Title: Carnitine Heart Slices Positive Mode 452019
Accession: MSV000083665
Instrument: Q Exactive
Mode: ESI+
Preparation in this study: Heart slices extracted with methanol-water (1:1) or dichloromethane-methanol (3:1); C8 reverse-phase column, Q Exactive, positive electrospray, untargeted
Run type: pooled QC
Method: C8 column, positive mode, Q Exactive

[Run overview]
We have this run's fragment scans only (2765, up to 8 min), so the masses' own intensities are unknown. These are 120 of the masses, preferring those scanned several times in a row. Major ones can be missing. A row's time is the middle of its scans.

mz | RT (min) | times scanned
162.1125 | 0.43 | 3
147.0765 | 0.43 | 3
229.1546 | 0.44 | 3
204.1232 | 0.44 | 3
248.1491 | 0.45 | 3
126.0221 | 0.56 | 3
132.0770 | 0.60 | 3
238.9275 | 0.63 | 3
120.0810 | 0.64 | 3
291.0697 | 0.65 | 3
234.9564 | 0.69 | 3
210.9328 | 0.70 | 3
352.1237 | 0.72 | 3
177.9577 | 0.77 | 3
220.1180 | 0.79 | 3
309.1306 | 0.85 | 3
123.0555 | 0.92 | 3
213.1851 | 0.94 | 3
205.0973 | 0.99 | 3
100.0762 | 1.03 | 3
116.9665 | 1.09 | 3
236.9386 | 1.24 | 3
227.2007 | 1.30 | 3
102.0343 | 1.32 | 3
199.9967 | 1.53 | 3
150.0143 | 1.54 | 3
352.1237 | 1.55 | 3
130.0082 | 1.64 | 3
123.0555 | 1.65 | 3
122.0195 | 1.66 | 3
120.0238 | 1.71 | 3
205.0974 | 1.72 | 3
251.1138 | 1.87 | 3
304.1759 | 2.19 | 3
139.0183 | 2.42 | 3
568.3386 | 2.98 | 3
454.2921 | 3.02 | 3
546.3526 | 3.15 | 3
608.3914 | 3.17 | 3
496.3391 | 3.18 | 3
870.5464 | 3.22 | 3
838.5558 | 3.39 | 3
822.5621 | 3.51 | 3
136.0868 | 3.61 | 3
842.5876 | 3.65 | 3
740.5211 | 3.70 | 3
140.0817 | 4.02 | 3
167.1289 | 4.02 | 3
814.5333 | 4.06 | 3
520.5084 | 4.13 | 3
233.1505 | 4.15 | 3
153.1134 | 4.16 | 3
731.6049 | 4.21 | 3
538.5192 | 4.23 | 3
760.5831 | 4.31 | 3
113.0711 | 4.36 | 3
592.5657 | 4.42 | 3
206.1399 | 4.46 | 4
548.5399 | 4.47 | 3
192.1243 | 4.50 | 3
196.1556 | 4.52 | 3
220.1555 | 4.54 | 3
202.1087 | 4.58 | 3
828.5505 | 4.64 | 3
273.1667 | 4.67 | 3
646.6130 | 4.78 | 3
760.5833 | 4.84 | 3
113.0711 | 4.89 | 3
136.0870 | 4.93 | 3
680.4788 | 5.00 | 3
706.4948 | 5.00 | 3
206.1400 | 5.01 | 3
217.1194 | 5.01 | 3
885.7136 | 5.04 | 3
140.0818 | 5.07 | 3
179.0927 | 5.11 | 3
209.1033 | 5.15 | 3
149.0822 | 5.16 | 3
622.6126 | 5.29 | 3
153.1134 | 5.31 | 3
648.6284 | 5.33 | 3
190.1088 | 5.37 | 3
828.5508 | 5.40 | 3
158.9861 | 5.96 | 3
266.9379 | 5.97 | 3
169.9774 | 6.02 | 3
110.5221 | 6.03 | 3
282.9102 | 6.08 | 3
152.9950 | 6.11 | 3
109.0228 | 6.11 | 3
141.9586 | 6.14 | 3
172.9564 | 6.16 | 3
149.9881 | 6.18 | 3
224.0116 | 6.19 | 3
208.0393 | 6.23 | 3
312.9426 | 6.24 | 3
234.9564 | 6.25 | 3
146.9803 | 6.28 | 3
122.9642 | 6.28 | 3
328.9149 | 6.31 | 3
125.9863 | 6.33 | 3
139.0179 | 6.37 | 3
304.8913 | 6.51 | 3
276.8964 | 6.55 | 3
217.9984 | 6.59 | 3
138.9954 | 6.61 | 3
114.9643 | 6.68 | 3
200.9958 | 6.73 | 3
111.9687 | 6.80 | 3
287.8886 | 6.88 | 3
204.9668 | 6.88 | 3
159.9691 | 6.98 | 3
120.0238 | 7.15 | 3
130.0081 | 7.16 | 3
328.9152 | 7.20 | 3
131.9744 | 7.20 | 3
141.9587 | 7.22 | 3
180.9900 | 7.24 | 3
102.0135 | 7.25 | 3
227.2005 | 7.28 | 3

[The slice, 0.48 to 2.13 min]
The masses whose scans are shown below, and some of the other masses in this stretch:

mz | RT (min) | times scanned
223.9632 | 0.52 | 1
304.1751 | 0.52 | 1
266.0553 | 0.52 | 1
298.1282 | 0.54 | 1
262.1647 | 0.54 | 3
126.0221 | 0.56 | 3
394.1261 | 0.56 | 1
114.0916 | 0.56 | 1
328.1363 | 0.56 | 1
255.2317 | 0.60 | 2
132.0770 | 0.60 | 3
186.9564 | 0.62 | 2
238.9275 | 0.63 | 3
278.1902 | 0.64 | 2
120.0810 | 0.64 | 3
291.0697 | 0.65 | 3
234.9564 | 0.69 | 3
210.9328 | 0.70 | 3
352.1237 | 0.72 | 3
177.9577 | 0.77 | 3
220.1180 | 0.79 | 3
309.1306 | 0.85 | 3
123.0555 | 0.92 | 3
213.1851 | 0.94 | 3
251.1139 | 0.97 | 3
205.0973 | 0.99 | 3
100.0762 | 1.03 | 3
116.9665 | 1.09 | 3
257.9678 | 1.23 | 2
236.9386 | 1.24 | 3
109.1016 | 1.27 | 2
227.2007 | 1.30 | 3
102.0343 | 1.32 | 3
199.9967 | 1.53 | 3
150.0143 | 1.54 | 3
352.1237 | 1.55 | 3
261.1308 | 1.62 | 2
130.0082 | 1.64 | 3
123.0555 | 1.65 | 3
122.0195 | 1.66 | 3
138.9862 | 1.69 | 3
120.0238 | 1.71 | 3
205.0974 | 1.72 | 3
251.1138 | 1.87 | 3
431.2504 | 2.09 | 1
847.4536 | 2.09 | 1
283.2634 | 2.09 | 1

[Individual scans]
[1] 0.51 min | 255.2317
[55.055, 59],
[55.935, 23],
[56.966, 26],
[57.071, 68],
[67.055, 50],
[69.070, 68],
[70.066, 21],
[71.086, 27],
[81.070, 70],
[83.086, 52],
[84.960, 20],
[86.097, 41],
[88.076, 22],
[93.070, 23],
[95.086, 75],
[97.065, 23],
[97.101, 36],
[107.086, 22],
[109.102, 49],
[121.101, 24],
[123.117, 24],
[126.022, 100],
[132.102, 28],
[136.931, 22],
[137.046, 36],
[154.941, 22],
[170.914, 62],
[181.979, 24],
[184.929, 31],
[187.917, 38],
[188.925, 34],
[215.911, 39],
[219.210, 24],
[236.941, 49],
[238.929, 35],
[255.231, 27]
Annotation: Low-mass fragments fit 123.117 C9H15+, 109.102 C8H13+, 97.101 C7H13+, 97.065 C6H9O+, 95.086 C7H11+, 83.086 C6H11+, 81.070 C6H9+, 71.086 C5H11+, 69.070 C5H9+, 67.055 C5H7+, 57.071 C4H9+, 55.055 C4H7+. Formula: undetermined. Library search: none.

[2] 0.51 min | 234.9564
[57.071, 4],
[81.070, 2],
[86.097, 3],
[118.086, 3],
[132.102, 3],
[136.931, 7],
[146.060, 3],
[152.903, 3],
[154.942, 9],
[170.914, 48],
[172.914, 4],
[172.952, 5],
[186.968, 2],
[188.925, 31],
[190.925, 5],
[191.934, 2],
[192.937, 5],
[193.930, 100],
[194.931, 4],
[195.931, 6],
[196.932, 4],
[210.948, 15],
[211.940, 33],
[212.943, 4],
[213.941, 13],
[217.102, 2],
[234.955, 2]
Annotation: Reads as inorganic or metal-containing ion.

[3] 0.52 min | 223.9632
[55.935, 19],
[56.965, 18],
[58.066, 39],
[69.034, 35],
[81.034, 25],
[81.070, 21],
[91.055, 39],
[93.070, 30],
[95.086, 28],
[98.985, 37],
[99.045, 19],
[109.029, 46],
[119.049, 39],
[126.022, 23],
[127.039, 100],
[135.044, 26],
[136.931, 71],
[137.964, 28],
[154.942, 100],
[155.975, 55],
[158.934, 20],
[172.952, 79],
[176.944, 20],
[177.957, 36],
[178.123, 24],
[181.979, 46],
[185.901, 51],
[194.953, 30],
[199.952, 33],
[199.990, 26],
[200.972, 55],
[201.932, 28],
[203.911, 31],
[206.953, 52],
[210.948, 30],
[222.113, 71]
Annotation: Precursor loses C3H2O3 to 137.964. Formula: undetermined. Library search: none.

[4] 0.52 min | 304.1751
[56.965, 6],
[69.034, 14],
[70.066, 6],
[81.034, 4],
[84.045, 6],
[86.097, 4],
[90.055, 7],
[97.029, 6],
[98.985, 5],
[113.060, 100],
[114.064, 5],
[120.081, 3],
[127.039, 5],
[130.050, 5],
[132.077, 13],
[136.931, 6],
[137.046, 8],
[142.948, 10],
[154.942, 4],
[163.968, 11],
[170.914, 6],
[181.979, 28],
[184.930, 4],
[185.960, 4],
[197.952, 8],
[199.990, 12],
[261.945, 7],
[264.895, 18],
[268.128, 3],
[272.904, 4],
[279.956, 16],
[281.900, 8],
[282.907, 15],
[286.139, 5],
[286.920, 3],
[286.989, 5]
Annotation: Tentatively C=C(C)C(=O)OCCOCCOCCOC(=O)C(=C)C (C14H22O6, [M+NH4]+).

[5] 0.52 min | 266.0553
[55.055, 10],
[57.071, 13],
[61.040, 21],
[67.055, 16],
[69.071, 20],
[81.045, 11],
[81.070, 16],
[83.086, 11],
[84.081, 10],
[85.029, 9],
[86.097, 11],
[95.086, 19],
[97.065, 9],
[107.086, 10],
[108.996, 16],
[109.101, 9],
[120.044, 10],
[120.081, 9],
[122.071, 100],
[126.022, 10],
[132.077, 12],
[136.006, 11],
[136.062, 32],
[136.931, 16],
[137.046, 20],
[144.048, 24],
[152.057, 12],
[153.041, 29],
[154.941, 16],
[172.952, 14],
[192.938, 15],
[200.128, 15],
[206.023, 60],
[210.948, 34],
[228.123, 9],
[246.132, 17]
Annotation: Low-mass fragments fit 122.071 C6H8N3+, 86.097 C5H12N+, 85.029 C4H5O2+, 84.081 C5H10N+, 81.045 C4H5N2+, 57.071 C4H9+, 55.055 C4H7+. Formula: undetermined. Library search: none.

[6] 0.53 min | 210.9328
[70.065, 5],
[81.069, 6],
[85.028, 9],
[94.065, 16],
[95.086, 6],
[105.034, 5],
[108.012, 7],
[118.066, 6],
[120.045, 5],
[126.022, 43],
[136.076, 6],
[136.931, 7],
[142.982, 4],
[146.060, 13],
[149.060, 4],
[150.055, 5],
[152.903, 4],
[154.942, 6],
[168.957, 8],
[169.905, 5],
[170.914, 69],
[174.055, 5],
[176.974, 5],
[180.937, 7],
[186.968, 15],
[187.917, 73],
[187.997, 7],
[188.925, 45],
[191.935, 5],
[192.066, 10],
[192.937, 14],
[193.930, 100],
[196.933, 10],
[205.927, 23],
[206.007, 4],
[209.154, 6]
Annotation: Formula: undetermined. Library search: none.

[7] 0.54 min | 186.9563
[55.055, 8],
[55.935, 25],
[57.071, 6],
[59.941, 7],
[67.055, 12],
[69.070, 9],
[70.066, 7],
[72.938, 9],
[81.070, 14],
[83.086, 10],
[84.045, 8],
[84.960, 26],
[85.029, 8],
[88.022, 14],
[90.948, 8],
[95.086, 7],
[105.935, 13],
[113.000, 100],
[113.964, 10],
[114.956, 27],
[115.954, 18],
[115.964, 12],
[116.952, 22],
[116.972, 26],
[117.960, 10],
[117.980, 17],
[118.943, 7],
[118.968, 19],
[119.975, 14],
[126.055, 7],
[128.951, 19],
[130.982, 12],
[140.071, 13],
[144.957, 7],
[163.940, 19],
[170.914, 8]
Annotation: Reads as inorganic or metal-containing ion.

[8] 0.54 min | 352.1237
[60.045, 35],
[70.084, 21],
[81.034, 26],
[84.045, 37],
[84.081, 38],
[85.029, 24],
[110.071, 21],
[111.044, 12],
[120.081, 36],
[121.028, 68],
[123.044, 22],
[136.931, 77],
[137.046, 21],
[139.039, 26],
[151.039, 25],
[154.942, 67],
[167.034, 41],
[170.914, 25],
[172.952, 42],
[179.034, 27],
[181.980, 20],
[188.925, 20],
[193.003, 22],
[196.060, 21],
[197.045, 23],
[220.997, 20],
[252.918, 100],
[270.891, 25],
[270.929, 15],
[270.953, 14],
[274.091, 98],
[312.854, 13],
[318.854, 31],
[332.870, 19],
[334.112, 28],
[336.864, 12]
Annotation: C13H22NO10+; most likely C13H21NO10 as [M+H]+. No structure assigned. Much of the strong signal is not assigned to this ion.

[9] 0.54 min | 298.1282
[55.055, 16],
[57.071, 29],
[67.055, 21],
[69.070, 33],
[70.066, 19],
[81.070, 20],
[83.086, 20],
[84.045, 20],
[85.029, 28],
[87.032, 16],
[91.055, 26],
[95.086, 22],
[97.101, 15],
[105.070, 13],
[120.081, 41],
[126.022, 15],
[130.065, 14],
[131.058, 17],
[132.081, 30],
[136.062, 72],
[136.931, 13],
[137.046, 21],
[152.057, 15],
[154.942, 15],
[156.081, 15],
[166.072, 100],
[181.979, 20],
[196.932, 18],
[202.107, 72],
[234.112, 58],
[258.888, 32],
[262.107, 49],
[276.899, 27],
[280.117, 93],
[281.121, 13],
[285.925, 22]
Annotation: C14H20NO6+; most likely C14H19NO6 as [M+H]+. No structure assigned. This scan alone may not settle the call.
Structure candidates for C14H19NO6 [M+H]+, most likely first:
  O=C(O)C(Cc1ccccc1)NCC(=O)C(O)C(O)CO: 16%
  O=C(O)C(Cc1ccccc1)NCC1(O)OCC(O)C1O: 12%
  other: 72%
Assigned peaks:
  55.055 C4H7+
  57.071 C4H9+
  67.055 C5H7+
  69.070 C5H9+
  70.066 C4H8N+
  81.070 C6H9+
  83.086 C6H11+
  84.045 C4H6NO+
  85.029 C4H5O2+
  91.055 C7H7+
  95.086 C7H11+
  97.101 C7H13+
  105.070 C8H9+
  120.081 C8H10N+
  130.065 C9H8N+
  132.081 C9H10N+
  136.062 C4H10NO4+
  137.046 C4H9O5+
  152.057 C4H10NO5+
  156.081 C11H10N+
  166.072 C5H12NO5+
  202.107 C9H16NO4+
  262.107 C14H16NO4+

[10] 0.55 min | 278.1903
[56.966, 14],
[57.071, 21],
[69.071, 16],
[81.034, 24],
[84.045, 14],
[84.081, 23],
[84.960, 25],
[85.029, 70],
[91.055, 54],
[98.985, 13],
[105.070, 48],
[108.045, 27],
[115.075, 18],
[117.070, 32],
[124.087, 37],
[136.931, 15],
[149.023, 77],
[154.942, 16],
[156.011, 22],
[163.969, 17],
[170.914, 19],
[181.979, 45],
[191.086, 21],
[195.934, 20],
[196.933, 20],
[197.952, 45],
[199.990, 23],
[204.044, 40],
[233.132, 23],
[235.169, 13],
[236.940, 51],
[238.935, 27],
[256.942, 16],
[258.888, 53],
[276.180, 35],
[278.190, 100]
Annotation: Ion formula C20H24N+; adduct and structure open. This scan alone may not settle the call. Much of the strong signal is not assigned to this ion.

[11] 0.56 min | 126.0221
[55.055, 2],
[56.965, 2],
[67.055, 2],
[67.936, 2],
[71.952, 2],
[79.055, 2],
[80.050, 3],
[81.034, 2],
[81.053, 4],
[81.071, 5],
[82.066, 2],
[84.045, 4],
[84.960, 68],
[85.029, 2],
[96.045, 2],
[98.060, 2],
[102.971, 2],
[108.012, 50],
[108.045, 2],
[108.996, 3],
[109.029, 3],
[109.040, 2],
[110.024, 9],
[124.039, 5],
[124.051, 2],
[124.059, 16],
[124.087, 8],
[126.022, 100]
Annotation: Ion formula C2H8NO3S+; adduct and structure open.

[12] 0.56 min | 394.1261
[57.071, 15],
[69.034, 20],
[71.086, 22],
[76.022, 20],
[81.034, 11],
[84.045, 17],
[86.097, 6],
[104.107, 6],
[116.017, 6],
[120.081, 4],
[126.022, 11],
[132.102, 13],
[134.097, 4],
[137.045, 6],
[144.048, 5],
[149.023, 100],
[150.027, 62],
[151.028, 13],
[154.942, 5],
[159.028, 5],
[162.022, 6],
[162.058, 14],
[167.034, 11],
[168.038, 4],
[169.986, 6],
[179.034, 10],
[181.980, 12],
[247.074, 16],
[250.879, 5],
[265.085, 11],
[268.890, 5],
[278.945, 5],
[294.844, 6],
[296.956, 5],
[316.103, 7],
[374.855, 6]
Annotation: Precursor loses C5H7NO3 to 265.085. Low-mass fragments fit 104.107 C5H14NO+, 86.097 C5H12N+, 84.045 C4H6NO+, 81.034 C5H5O+, 71.086 C5H11+, 69.034 C4H5O+, 57.071 C4H9+. Commonly read as 84.045 (glutamate or glutamine fragment), though other structures fit. Formula: undetermined. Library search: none.

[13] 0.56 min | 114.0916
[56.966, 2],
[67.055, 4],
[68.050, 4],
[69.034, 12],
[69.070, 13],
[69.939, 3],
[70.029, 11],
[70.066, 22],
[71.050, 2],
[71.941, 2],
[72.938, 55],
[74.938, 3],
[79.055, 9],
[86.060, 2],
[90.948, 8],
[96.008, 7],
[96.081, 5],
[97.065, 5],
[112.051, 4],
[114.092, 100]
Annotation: C6H12NO+; most likely C6H11NO as [M+H]+. No structure assigned.

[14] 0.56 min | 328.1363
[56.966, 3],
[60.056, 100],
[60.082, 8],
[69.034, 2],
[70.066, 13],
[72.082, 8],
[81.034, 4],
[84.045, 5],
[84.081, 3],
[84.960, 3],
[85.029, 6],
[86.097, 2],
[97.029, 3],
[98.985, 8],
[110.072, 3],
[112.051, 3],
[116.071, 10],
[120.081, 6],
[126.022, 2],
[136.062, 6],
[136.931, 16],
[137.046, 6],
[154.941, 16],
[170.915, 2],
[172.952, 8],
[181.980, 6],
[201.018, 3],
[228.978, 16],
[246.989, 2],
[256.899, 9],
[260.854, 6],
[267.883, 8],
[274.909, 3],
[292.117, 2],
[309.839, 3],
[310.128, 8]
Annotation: Low-mass fragments fit 137.046 C5H5N4O+, 120.081 C8H10N+, 116.071 C5H10NO2+, 85.029 C4H5O2+, 84.045 C4H6NO+, 72.082 C4H10N+, 70.066 C4H8N+, 60.082 C3H10N+. Formula: undetermined. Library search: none.

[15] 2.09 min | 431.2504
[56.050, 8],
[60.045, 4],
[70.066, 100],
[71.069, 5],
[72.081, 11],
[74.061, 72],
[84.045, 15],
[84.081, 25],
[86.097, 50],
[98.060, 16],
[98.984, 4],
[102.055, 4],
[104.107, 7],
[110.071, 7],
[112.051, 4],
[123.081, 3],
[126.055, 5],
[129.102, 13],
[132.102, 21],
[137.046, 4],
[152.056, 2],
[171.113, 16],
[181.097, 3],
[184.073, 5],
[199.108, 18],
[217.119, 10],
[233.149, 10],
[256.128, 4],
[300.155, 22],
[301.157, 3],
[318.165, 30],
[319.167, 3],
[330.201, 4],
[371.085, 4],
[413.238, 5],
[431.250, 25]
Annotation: C19H35N4O7+; most likely C19H34N4O7 as [M+H]+. No structure assigned.
Structure candidates for C19H34N4O7 [M+H]+, most likely first:
  CCC(C)C(NC(=O)C(NC(=O)C1CCCN1C(=O)C(N)C(C)O)C(C)O)C(=O)O (in silico): 7%
  CC(C)CC(NC(=O)C(NC(=O)C1CCCN1C(=O)C(N)C(C)O)C(C)O)C(=O)O (in silico): 6%
  other: 87%
Assigned peaks:
  56.050 C3H6N+
  60.045 C2H6NO+
  70.066 C4H8N+
  72.081 C4H10N+
  74.061 C3H8NO+
  84.045 C4H6NO+
  84.081 C5H10N+
  86.097 C5H12N+
  98.060 C5H8NO+
  102.055 C4H8NO2+
  104.107 C5H14NO+
  110.071 C5H8N3+
  112.051 C4H6N3O+
  126.055 C6H8NO2+
  129.102 C6H13N2O+
  132.102 C6H14NO2+
  171.113 C8H15N2O2+
  199.108 C9H15N2O3+
  217.119 C9H17N2O4+
  233.149 C10H21N2O4+
  300.155 C13H22N3O5+
  431.250 C19H35N4O7+ precursor

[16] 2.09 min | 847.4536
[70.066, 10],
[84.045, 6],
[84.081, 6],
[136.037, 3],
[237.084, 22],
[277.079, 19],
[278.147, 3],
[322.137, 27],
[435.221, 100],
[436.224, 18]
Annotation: Low-mass fragments fit 84.081 C5H10N+, 84.045 C4H6NO+, 70.066 C4H8N+. Formula: undetermined. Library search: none.

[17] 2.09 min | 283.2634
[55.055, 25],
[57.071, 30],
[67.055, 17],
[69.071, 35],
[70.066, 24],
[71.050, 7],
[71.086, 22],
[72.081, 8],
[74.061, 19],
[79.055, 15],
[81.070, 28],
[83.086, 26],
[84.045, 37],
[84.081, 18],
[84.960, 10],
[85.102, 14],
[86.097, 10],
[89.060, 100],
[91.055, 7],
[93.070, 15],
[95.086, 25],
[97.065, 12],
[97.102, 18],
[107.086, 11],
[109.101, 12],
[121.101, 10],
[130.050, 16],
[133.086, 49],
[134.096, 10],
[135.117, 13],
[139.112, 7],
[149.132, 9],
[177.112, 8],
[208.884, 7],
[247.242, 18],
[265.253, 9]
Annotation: Precursor loses 2 H2O to 247.242. Low-mass fragments fit 109.101 C8H13+, 97.102 C7H13+, 97.065 C6H9O+, 95.086 C7H11+, 89.060 C4H9O2+, 85.102 C6H13+, 83.086 C6H11+, 81.070 C6H9+, 79.055 C6H7+, 74.061 C3H8NO+, 72.081 C4H10N+, 71.086 C5H11+, 71.050 C4H7O+, 70.066 C4H8N+, 69.071 C5H9+, 67.055 C5H7+, 57.071 C4H9+, 55.055 C4H7+. Commonly read as 89.060 (polyethylene glycol unit), 70.066 (proline immonium), though other structures fit. Formula: undetermined. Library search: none.

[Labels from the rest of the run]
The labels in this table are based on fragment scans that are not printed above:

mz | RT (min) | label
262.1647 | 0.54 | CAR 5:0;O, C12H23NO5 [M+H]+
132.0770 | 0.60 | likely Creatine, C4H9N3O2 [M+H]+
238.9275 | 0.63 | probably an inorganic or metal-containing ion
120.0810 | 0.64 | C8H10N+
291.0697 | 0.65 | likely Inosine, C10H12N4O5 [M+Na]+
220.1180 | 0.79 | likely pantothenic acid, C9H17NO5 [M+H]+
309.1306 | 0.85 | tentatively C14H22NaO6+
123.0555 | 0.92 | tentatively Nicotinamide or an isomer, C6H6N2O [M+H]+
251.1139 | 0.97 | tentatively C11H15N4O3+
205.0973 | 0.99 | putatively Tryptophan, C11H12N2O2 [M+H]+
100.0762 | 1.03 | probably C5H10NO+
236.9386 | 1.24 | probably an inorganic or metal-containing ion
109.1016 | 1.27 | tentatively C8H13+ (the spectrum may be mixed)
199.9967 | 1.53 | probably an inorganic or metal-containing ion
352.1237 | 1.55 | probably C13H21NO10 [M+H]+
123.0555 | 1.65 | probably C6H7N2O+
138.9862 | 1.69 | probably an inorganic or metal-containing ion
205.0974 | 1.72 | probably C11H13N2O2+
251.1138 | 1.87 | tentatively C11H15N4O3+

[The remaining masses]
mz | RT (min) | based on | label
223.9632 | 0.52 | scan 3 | unknown
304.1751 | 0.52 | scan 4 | tentatively C=C(C)C(=O)OCCOCCOCCOC(=O)C(=C)C, C14H22O6 [M+NH4]+, usually a lab contaminant
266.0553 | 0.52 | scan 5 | unknown
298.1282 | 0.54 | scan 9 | probably C14H19NO6 [M+H]+
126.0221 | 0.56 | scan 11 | probably C2H8NO3S+
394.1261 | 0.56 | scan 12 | unknown
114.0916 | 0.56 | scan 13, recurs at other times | probably C6H11NO [M+H]+ (perhaps background, or a peak's tail)
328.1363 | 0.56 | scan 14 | unknown
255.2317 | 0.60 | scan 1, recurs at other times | unknown (perhaps background, or a peak's tail)
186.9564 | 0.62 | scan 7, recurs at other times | probably an inorganic or metal-containing ion (perhaps background, or a peak's tail)
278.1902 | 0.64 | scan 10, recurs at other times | probably C20H24N+ (the spectrum may be mixed) (perhaps background, or a peak's tail)
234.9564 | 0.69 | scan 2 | probably an inorganic or metal-containing ion
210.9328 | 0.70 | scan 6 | unknown
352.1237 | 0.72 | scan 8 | probably C13H21NO10 [M+H]+ (the spectrum may be mixed)
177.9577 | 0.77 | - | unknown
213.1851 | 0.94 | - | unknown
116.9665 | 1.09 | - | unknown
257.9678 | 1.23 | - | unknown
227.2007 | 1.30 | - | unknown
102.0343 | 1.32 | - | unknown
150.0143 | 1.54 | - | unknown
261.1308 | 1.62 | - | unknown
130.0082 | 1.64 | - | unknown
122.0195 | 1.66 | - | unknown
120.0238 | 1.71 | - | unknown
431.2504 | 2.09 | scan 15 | probably C19H34N4O7 [M+H]+
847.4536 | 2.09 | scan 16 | unknown
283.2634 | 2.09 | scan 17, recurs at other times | unknown (perhaps background, or a peak's tail)